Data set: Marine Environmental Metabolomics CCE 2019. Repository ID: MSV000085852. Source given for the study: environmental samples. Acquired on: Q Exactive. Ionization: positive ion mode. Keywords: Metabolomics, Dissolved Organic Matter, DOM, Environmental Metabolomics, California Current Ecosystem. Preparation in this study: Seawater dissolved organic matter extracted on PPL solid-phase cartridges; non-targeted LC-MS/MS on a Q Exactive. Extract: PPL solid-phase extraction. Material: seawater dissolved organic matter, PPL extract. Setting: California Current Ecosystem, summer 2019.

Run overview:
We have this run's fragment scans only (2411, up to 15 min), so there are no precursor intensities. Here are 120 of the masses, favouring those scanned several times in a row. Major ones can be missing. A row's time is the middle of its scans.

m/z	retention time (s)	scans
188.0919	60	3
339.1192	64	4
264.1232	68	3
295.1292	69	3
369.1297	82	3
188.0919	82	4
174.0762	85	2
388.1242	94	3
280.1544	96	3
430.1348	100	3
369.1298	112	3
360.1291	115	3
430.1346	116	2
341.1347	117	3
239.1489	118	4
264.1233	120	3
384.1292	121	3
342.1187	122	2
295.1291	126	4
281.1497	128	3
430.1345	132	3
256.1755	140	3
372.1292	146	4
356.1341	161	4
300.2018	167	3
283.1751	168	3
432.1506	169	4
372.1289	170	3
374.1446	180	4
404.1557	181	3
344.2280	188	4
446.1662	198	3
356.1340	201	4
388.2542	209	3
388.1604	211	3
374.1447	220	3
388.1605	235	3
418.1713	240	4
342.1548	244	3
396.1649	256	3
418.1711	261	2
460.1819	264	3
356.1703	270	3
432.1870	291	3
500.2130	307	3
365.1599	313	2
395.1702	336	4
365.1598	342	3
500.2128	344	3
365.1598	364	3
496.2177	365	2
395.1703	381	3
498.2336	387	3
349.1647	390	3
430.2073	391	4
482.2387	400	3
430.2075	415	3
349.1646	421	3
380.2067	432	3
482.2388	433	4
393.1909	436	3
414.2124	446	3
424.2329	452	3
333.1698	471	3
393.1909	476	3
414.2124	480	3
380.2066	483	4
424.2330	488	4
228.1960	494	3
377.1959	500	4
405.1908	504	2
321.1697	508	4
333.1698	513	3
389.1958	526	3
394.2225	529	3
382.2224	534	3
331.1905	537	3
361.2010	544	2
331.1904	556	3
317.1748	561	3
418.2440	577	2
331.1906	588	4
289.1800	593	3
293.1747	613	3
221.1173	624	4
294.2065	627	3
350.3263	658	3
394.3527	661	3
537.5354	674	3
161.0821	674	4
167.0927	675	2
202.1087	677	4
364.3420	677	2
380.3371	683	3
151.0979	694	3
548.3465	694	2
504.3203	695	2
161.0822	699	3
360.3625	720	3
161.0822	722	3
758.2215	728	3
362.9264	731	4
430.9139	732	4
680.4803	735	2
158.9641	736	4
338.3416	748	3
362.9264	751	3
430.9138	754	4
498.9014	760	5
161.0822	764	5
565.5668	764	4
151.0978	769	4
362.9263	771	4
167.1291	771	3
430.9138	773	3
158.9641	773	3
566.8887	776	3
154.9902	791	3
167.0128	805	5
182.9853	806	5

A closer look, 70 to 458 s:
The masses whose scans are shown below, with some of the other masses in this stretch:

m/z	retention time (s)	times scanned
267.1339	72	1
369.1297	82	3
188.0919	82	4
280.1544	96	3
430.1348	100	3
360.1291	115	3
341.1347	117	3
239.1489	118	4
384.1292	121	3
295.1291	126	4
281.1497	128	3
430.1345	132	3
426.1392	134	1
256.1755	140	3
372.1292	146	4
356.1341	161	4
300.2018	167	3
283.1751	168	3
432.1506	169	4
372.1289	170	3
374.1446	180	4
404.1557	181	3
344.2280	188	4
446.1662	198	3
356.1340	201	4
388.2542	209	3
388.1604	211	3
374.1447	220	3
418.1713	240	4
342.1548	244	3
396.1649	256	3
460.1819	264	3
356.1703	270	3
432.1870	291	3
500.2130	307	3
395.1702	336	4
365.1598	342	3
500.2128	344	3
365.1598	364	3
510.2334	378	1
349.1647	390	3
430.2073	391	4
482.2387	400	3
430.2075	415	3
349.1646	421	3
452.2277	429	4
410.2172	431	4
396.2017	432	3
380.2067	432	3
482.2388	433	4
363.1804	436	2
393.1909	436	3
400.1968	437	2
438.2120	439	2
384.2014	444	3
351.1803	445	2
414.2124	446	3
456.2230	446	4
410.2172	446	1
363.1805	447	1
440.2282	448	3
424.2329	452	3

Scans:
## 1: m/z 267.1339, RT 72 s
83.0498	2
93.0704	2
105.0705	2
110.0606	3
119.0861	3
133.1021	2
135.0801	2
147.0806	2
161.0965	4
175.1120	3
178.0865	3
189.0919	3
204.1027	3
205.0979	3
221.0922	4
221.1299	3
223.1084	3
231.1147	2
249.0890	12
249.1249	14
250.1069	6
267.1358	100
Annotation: Likely formula C13H18N2O4 ([M+H]+, ion C13H19N2O4+).
Annotated peaks:
83.0498 C5H7O+ loss of C8H12N2O3
93.0704 C7H9+ loss of C6H10N2O4
105.0705 C8H9+ loss of C5H10N2O4
110.0606 C6H8NO+ loss of C7H11NO3
119.0861 C9H11+ loss of C4H8N2O4
133.1021 C10H13+ loss of C3H6N2O4
135.0801 C9H11O+ loss of C4H8N2O3
147.0806 C10H11O+ loss of C3H8N2O3
161.0965 C11H13O+ loss of C2H6N2O3
175.1120 C12H15O+ loss of CH4N2O3
178.0865 C10H12NO2+ loss of C3H7NO2
189.0919 C12H13O2+ loss of CH6N2O2
204.1027 C12H14NO2+ loss of CH5NO2
205.0979 C11H13N2O2+ loss of C2H6O2
221.0922 C11H13N2O3+ loss of C2H6O
221.1299 C12H17N2O2+ loss of CH2O2
223.1084 C11H15N2O3+ loss of C2H4O
231.1147 C13H15N2O2+ loss of 2 H2O
249.1249 C13H17N2O3+ loss of H2O
267.1358 C13H19N2O4+ (precursor)

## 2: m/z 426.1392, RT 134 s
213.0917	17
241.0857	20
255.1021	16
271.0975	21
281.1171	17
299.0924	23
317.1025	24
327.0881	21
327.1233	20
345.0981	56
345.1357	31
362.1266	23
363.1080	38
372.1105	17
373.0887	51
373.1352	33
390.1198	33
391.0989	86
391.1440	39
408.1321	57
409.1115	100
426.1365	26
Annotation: Ion formula probably C19H24NO10+. Another ion of the same compound would help confirm this.

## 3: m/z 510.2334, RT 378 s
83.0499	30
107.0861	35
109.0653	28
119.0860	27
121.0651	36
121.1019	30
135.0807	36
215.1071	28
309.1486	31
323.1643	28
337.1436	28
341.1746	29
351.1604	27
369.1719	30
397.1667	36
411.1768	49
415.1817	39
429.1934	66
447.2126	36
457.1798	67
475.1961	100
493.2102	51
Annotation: Ion formula C25H36NO10+; adduct and structure open.
Annotated peaks:
83.0499 C5H7O+
107.0861 C8H11+
109.0653 C7H9O+
119.0860 C9H11+
121.0651 C8H9O+
121.1019 C9H13+
135.0807 C9H11O+
215.1071 C14H15O2+
351.1604 C22H23O4+
369.1719 C22H25O5+
397.1667 C23H25O6+
429.1934 C24H29O7+
447.2126 C20H33NO10+•
493.2102 C25H33O10+ loss of NH3

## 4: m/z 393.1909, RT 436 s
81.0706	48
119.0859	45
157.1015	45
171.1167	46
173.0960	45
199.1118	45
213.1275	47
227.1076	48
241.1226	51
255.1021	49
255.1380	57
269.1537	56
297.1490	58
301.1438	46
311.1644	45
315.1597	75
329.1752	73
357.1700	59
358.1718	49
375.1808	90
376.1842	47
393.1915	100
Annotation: Ion formula C21H29O7+; adduct and structure open.
Annotated peaks:
81.0706 C6H9+
119.0859 C9H11+
157.1015 C12H13+
171.1167 C13H15+
199.1118 C14H15O+ loss of C7H14O6
213.1275 C15H17O+ loss of C6H12O6
227.1076 C15H15O2+ loss of C6H14O5
241.1226 C16H17O2+ loss of C5H12O5
255.1380 C17H19O2+ loss of C4H10O5
269.1537 C18H21O2+ loss of C3H8O5
297.1490 C19H21O3+
301.1438 C18H21O4+ loss of C3H8O3
311.1644 C20H23O3+
315.1597 C19H23O4+ loss of C2H6O3
329.1752 C20H25O4+ loss of CH2O2 + H2O
357.1700 C21H25O5+ loss of 2 H2O
375.1808 C21H27O6+ loss of H2O
393.1915 C21H29O7+ (precursor)

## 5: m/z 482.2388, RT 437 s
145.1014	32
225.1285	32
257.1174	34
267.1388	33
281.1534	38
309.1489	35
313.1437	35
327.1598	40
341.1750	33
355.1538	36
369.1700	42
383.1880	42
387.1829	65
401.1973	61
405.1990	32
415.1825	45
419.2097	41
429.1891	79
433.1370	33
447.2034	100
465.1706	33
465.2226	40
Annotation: Likely formula C24H32O9 ([M+NH4]+, ion C24H36NO9+).
Structure candidates for C24H32O9 [M+NH4]+, most likely first:
COC(=O)C1(O)C(=O)C2(C)C(CCC1(C)C(C)=O)C1(C)OC(=O)CC13C2CC(=O)OC3(C)C 0.11
other 0.89
Annotated peaks:
145.1014 C11H13+
225.1285 C16H17O+
257.1174 C16H17O3+
341.1750 C21H25O4+
369.1700 C22H25O5+
383.1880 C23H27O5+
387.1829 C22H27O6+
401.1973 C23H29O6+
447.2034 C24H31O8+ loss of H2O + NH3

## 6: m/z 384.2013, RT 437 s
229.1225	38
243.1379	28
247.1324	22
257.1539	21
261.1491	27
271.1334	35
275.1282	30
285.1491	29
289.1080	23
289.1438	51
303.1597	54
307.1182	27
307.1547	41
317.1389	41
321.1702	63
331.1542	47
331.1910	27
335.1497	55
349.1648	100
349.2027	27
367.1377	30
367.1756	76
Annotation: Likely formula C19H26O7 ([M+NH4]+, ion C19H30NO7+).
Annotated peaks:
243.1379 C16H19O2+
257.1539 C17H21O2+
261.1491 C16H21O3+ loss of C3H9NO4
271.1334 C17H19O3+
275.1282 C16H19O4+
285.1491 C18H21O3+
289.1080 C16H17O5+
289.1438 C17H21O4+
303.1597 C18H23O4+
307.1182 C16H19O6+
307.1547 C17H23O5+ loss of C2H7NO2
317.1389 C18H21O5+
321.1702 C18H25O5+ loss of CH5NO2
331.1542 C19H23O5+ loss of 2 H2O + NH3
335.1497 C18H23O6+
349.1648 C19H25O6+ loss of H2O + NH3
367.1756 C19H27O7+ loss of NH3

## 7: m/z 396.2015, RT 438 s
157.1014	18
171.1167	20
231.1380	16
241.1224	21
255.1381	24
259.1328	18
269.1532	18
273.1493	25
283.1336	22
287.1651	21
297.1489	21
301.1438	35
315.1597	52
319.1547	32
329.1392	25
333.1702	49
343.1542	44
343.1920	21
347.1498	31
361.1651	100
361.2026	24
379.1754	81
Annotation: Likely formula C20H26O7 ([M+NH4]+, ion C20H30NO7+).
Annotated peaks:
157.1014 C12H13+
171.1167 C13H15+
231.1380 C15H19O2+ loss of C5H11NO5
255.1381 C17H19O2+
273.1493 C17H21O3+ loss of C3H9NO4
283.1336 C18H19O3+
287.1651 C18H23O3+ loss of C2H7NO4
297.1489 C19H21O3+
301.1438 C18H21O4+
315.1597 C19H23O4+
319.1547 C18H23O5+ loss of C2H7NO2
329.1392 C19H21O5+
333.1702 C19H25O5+ loss of CH5NO2
343.1542 C20H23O5+ loss of 2 H2O + NH3
347.1498 C19H23O6+
361.1651 C20H25O6+ loss of H2O + NH3
379.1754 C20H27O7+ loss of NH3

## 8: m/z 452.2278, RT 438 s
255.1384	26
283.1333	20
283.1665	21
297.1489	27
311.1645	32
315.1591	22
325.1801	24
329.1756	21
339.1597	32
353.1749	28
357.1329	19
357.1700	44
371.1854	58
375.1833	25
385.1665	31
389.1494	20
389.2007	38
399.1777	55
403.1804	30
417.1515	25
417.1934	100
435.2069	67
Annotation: Likely formula C23H30O8 ([M+NH4]+, ion C23H34NO8+).
Annotated peaks:
255.1384 C17H19O2+ loss of C6H15NO6
311.1645 C20H23O3+
325.1801 C21H25O3+
329.1756 C20H25O4+ loss of C3H9NO4
339.1597 C21H23O4+
353.1749 C22H25O4+
357.1700 C21H25O5+
371.1854 C22H27O5+
385.1665 C22H25O6+
417.1934 C23H29O7+ loss of H2O + NH3

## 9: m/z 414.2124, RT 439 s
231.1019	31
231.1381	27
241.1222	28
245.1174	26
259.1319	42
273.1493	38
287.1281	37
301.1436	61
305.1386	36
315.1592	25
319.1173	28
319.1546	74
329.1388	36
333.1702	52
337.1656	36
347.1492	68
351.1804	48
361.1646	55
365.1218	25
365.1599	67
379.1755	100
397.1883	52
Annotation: Likely formula C20H28O8 ([M+NH4]+, ion C20H32NO8+).
Annotated peaks:
231.1381 C15H19O2+ loss of C5H13NO6
273.1493 C17H21O3+
287.1281 C17H19O4+
301.1436 C18H21O4+
305.1386 C17H21O5+
315.1592 C19H23O4+
319.1546 C18H23O5+
329.1388 C19H21O5+
333.1702 C19H25O5+
337.1656 C18H25O6+ loss of C2H7NO2
347.1492 C19H23O6+
351.1804 C19H27O6+ loss of CH5NO2
361.1646 C20H25O6+ loss of 2 H2O + NH3
365.1599 C19H25O7+
379.1755 C20H27O7+ loss of H2O + NH3
397.1883 C20H29O8+ loss of NH3

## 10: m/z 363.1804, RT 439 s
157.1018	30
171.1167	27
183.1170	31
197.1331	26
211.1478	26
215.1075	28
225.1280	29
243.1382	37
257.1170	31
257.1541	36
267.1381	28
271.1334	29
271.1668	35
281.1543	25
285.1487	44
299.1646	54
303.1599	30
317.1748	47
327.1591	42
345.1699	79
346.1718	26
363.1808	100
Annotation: Ion formula C20H27O6+; adduct and structure open.
Annotated peaks:
157.1018 C12H13+
171.1167 C13H15+ loss of C7H12O6
183.1170 C14H15+ loss of C6H12O6
197.1331 C15H17+ loss of C5H10O6
215.1075 C14H15O2+ loss of C6H12O4
225.1280 C16H17O+ loss of C4H10O5
243.1382 C16H19O2+ loss of C4H8O4
257.1541 C17H21O2+ loss of C3H6O4
267.1381 C18H19O2+
271.1334 C17H19O3+ loss of C3H8O3
281.1543 C19H21O2+
285.1487 C18H21O3+ loss of C2H6O3
299.1646 C19H23O3+ loss of CH2O2 + H2O
303.1599 C18H23O4+ loss of C2H4O2
317.1748 C19H25O4+ loss of CH2O2
327.1591 C20H23O4+ loss of 2 H2O
345.1699 C20H25O5+ loss of H2O
363.1808 C20H27O6+ (precursor)

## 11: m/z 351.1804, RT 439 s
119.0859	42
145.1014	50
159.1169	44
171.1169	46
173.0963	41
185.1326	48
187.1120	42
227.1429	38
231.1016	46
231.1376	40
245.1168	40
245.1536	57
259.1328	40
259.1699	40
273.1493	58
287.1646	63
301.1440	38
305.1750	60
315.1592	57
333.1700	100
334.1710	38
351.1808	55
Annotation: Ion formula C19H27O6+; adduct and structure open.
Annotated peaks:
119.0859 C9H11+
145.1014 C11H13+
159.1169 C12H15+ loss of C7H12O6
171.1169 C13H15+ loss of C6H12O6
185.1326 C14H17+ loss of C5H10O6
187.1120 C13H15O+ loss of C6H12O5
231.1016 C14H15O3+ loss of C5H12O3
245.1536 C16H21O2+ loss of C3H6O4
259.1699 C17H23O2+ loss of C2H4O4
273.1493 C17H21O3+ loss of C2H6O3
287.1646 C18H23O3+ loss of CH2O2 + H2O
301.1440 C18H21O4+
305.1750 C18H25O4+ loss of CH2O2
315.1592 C19H23O4+ loss of 2 H2O
333.1700 C19H25O5+ loss of H2O
351.1808 C19H27O6+ (precursor)

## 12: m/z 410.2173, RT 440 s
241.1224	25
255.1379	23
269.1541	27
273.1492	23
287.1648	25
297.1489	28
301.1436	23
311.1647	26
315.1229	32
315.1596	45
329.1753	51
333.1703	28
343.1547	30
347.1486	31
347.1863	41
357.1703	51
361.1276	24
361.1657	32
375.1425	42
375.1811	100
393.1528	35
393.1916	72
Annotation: Likely formula C21H28O7 ([M+NH4]+, ion C21H32NO7+).
Annotated peaks:
269.1541 C18H21O2+
273.1492 C17H21O3+ loss of C4H11NO4
287.1648 C18H23O3+ loss of C3H9NO4
297.1489 C19H21O3+
301.1436 C18H21O4+
311.1647 C20H23O3+
315.1229 C18H19O5+
315.1596 C19H23O4+
329.1753 C20H25O4+
333.1703 C19H25O5+ loss of C2H7NO2
343.1547 C20H23O5+
347.1863 C20H27O5+ loss of CH5NO2
357.1703 C21H25O5+ loss of 2 H2O + NH3
361.1657 C20H25O6+
375.1811 C21H27O6+ loss of H2O + NH3
393.1916 C21H29O7+ loss of NH3

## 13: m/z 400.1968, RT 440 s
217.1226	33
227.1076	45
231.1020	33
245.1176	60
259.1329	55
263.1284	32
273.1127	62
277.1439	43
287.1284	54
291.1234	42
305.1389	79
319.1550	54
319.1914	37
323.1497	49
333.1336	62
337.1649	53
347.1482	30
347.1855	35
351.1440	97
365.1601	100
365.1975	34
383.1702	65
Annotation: Likely formula C19H26O8 ([M+NH4]+, ion C19H30NO8+).
Annotated peaks:
217.1226 C14H17O2+ loss of C5H13NO6
259.1329 C16H19O3+
263.1284 C15H19O4+ loss of C4H11NO4
273.1127 C16H17O4+
277.1439 C16H21O4+ loss of C3H9NO4
287.1284 C17H19O4+
291.1234 C16H19O5+
305.1389 C17H21O5+
319.1550 C18H23O5+
323.1497 C17H23O6+ loss of C2H7NO2
333.1336 C18H21O6+
337.1649 C18H25O6+ loss of CH5NO2
351.1440 C18H23O7+
365.1601 C19H25O7+ loss of H2O + NH3
383.1702 C19H27O8+ loss of NH3

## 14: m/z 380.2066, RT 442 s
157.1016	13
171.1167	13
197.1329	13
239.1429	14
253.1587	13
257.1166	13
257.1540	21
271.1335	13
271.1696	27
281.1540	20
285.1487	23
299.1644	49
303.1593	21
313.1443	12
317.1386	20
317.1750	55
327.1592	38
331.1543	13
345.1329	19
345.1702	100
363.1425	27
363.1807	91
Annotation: Likely formula C20H26O6 ([M+NH4]+, ion C20H30NO6+).
Annotated peaks:
157.1016 C12H13+
171.1167 C13H15+
197.1329 C15H17+ loss of C5H13NO6
253.1587 C18H21O+
257.1540 C17H21O2+ loss of C3H9NO4
271.1335 C17H19O3+
271.1696 C18H23O2+ loss of C2H7NO4
281.1540 C19H21O2+
285.1487 C18H21O3+
299.1644 C19H23O3+
303.1593 C18H23O4+ loss of C2H7NO2
313.1443 C19H21O4+
317.1386 C18H21O5+
317.1750 C19H25O4+ loss of CH5NO2
327.1592 C20H23O4+ loss of 2 H2O + NH3
331.1543 C19H23O5+
345.1702 C20H25O5+ loss of H2O + NH3
363.1807 C20H27O6+ loss of NH3

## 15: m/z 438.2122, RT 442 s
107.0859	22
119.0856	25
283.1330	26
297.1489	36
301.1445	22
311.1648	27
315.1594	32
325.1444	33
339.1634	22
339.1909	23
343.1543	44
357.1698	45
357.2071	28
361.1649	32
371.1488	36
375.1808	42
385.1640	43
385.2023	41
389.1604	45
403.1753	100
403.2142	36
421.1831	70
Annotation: Likely formula C22H28O8 ([M+NH4]+, ion C22H32NO8+). Likely class: Prenol lipids.
Annotated peaks:
107.0859 C8H11+
119.0856 C9H11+
297.1489 C19H21O3+
301.1445 C18H21O4+ loss of C4H11NO4
311.1648 C20H23O3+
315.1594 C19H23O4+ loss of C3H9NO4
325.1444 C20H21O4+
343.1543 C20H23O5+
357.1698 C21H25O5+
361.1649 C20H25O6+ loss of C2H7NO2
375.1808 C21H27O6+ loss of CH5NO2
389.1604 C21H25O7+
403.1753 C22H27O7+ loss of H2O + NH3

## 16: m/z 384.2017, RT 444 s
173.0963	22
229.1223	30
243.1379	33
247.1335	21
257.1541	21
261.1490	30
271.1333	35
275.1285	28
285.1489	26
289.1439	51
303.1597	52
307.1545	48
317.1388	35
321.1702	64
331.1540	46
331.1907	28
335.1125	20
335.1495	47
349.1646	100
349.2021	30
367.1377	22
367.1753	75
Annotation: Likely formula C19H26O7 ([M+NH4]+, ion C19H30NO7+).
Annotated peaks:
243.1379 C16H19O2+
247.1335 C15H19O3+ loss of C4H11NO4
257.1541 C17H21O2+
261.1490 C16H21O3+ loss of C3H9NO4
271.1333 C17H19O3+
275.1285 C16H19O4+
285.1489 C18H21O3+
289.1439 C17H21O4+
303.1597 C18H23O4+
307.1545 C17H23O5+ loss of C2H7NO2
317.1388 C18H21O5+
321.1702 C18H25O5+ loss of CH5NO2
335.1495 C18H23O6+
349.1646 C19H25O6+ loss of H2O + NH3
367.1753 C19H27O7+ loss of NH3

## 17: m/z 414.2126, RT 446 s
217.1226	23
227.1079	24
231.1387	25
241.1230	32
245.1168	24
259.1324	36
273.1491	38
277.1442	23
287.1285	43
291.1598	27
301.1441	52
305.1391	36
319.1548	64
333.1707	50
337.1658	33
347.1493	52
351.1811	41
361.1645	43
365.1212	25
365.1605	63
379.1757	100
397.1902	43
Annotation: Likely formula C20H28O8 ([M+NH4]+, ion C20H32NO8+).
Annotated peaks:
217.1226 C14H17O2+ loss of C6H15NO6
227.1079 C15H15O2+
231.1387 C15H19O2+ loss of C5H13NO6
273.1491 C17H21O3+
277.1442 C16H21O4+ loss of C4H11NO4
287.1285 C17H19O4+
291.1598 C17H23O4+ loss of C3H9NO4
301.1441 C18H21O4+
305.1391 C17H21O5+
319.1548 C18H23O5+
333.1707 C19H25O5+
337.1658 C18H25O6+ loss of C2H7NO2
347.1493 C19H23O6+
351.1811 C19H27O6+ loss of CH5NO2
365.1605 C19H25O7+
379.1757 C20H27O7+ loss of H2O + NH3

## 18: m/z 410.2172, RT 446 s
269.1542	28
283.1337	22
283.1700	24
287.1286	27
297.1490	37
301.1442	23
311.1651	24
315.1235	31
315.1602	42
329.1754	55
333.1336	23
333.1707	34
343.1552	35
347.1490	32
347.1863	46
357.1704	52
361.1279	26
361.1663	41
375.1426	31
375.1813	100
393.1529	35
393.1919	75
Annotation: Likely formula C21H28O7 ([M+NH4]+, ion C21H32NO7+).
Annotated peaks:
269.1542 C18H21O2+
283.1337 C18H19O3+
283.1700 C19H23O2+
297.1490 C19H21O3+
301.1442 C18H21O4+
311.1651 C20H23O3+
315.1235 C18H19O5+
315.1602 C19H23O4+
329.1754 C20H25O4+
333.1336 C18H21O6+
333.1707 C19H25O5+ loss of C2H7NO2
343.1552 C20H23O5+
347.1490 C19H23O6+
347.1863 C20H27O5+ loss of CH5NO2
357.1704 C21H25O5+ loss of 2 H2O + NH3
361.1663 C20H25O6+
375.1813 C21H27O6+ loss of H2O + NH3
393.1919 C21H29O7+ loss of NH3

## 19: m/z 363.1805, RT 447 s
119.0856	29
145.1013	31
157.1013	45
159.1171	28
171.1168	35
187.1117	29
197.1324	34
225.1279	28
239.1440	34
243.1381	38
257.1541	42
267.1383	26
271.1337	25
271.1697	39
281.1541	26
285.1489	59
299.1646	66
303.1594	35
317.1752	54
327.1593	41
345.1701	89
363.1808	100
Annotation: Ion formula C20H27O6+; adduct and structure open.
Annotated peaks:
119.0856 C9H11+
145.1013 C11H13+
157.1013 C12H13+
159.1171 C12H15+
171.1168 C13H15+ loss of C7H12O6
187.1117 C13H15O+ loss of C7H12O5
197.1324 C15H17+ loss of C5H10O6
225.1279 C16H17O+ loss of C4H10O5
239.1440 C17H19O+ loss of C3H8O5
243.1381 C16H19O2+ loss of C4H8O4
257.1541 C17H21O2+ loss of C3H6O4
267.1383 C18H19O2+
271.1337 C17H19O3+ loss of C3H8O3
271.1697 C18H23O2+ loss of C2H4O4
281.1541 C19H21O2+
285.1489 C18H21O3+ loss of C2H6O3
299.1646 C19H23O3+ loss of CH2O2 + H2O
303.1594 C18H23O4+ loss of C2H4O2
317.1752 C19H25O4+ loss of CH2O2
327.1593 C20H23O4+ loss of 2 H2O
345.1701 C20H25O5+ loss of H2O
363.1808 C20H27O6+ (precursor)

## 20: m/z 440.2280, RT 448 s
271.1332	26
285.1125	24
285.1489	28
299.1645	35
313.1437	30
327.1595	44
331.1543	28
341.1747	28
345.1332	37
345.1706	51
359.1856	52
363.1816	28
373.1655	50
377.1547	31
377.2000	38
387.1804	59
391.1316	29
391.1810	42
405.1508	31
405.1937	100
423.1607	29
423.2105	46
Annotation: Likely formula C22H30O8 ([M+NH4]+, ion C22H34NO8+).
Annotated peaks:
299.1645 C19H23O3+
313.1437 C19H21O4+
327.1595 C20H23O4+
331.1543 C19H23O5+
345.1706 C20H25O5+
359.1856 C21H27O5+
363.1816 C20H27O6+ loss of C2H7NO2
373.1655 C21H25O6+
387.1804 C22H27O6+ loss of 2 H2O + NH3
405.1937 C22H29O7+ loss of H2O + NH3

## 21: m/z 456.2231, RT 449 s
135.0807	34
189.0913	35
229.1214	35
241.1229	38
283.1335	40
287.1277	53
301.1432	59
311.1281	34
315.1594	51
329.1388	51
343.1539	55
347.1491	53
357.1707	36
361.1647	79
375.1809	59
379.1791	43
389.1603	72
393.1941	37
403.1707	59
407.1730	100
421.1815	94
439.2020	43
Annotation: Ion formula C22H34NO9+; adduct and structure open.
Annotated peaks:
135.0807 C9H11O+
189.0913 C12H13O2+
241.1229 C16H17O2+
311.1281 C19H19O4+
315.1594 C19H23O4+
329.1388 C19H21O5+
347.1491 C19H23O6+
357.1707 C21H25O5+
361.1647 C20H25O6+
375.1809 C21H27O6+
389.1603 C21H25O7+
407.1730 C21H27O8+

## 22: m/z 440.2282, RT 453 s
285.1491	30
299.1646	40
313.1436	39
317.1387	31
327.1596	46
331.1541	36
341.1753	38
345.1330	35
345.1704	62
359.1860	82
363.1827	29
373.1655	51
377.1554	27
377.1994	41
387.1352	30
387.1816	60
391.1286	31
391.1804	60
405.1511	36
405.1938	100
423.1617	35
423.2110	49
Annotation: Likely formula C22H30O8 ([M+NH4]+, ion C22H34NO8+).
Annotated peaks:
299.1646 C19H23O3+
313.1436 C19H21O4+
327.1596 C20H23O4+
331.1541 C19H23O5+
341.1753 C21H25O4+
345.1704 C20H25O5+
359.1860 C21H27O5+
363.1827 C20H27O6+ loss of C2H7NO2
373.1655 C21H25O6+
387.1816 C22H27O6+ loss of 2 H2O + NH3
405.1938 C22H29O7+ loss of H2O + NH3

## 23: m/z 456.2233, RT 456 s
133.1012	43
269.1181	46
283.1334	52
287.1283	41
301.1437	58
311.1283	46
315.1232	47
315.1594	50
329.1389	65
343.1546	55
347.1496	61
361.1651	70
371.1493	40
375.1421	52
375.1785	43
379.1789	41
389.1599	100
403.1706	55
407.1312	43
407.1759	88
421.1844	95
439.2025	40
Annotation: Likely formula C22H30O9 ([M+NH4]+, ion C22H34NO9+).
Annotated peaks:
133.1012 C10H13+
311.1283 C19H19O4+
315.1594 C19H23O4+
329.1389 C19H21O5+
343.1546 C20H23O5+
347.1496 C19H23O6+
361.1651 C20H25O6+
371.1493 C21H23O6+
389.1599 C21H25O7+

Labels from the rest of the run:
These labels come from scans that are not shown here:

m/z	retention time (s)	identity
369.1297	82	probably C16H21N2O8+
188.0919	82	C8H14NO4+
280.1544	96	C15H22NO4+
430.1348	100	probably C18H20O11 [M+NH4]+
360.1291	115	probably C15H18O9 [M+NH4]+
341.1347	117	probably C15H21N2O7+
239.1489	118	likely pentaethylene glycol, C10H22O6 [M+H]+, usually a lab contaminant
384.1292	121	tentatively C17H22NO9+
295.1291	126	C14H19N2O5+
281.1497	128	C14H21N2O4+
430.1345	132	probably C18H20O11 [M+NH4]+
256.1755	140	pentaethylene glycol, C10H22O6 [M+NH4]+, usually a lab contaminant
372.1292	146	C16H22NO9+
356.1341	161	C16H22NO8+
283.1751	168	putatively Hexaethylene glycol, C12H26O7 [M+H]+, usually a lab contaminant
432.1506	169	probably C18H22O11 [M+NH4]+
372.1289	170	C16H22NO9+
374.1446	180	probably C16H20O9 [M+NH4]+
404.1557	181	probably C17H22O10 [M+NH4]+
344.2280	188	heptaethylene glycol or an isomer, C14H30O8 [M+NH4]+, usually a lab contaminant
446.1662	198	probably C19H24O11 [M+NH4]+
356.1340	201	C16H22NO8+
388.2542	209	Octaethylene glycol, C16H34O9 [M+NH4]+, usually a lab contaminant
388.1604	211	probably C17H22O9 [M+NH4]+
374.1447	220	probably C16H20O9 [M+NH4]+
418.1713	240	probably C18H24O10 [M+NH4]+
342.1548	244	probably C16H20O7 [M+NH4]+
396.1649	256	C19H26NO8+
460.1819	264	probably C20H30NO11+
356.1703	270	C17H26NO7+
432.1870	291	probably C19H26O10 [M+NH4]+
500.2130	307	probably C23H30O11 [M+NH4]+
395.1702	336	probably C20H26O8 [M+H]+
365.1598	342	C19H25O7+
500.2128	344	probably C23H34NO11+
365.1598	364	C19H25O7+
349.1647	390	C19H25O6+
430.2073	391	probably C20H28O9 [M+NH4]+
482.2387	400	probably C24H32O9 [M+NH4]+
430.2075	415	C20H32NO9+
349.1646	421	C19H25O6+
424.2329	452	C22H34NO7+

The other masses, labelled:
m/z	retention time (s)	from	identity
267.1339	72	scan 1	probably C13H18N2O4 [M+H]+
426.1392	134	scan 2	tentatively C19H24NO10+
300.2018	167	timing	probably [M+NH4]+ of the molecule that gives 283.1751 (putatively Hexaethylene glycol), usually a lab contaminant
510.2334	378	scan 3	C25H36NO10+
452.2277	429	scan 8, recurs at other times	probably C23H30O8 [M+NH4]+ (perhaps background, or a peak's tail)
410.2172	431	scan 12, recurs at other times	probably C21H28O7 [M+NH4]+ (perhaps background, or a peak's tail)
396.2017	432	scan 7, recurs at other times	probably C20H26O7 [M+NH4]+ (perhaps background, or a peak's tail)
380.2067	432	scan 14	probably C20H26O6 [M+NH4]+
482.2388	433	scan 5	probably C24H32O9 [M+NH4]+
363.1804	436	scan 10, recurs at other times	C20H27O6+ (perhaps background, or a peak's tail)
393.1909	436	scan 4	C21H29O7+
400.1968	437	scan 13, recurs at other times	probably C19H26O8 [M+NH4]+ (perhaps background, or a peak's tail)
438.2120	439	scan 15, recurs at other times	probably C22H28O8 [M+NH4]+ (perhaps background, or a peak's tail)
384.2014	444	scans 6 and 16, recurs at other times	probably C19H26O7 [M+NH4]+ (perhaps background, or a peak's tail)
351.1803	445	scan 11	C19H27O6+
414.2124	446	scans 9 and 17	probably C20H28O8 [M+NH4]+
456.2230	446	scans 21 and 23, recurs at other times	probably C22H30O9 [M+NH4]+ (perhaps background, or a peak's tail)
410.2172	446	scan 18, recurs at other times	probably C21H28O7 [M+NH4]+ (perhaps background, or a peak's tail)
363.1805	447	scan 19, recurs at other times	C20H27O6+ (perhaps background, or a peak's tail)
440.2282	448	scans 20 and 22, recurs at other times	probably C22H30O8 [M+NH4]+ (perhaps background, or a peak's tail)

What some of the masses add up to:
- At 168 s, 2 masses probably come from one molecule, putatively Hexaethylene glycol (C12H26O7), usually a lab contaminant: 283.1751 [M+H]+ and 300.2018 [M+NH4]+.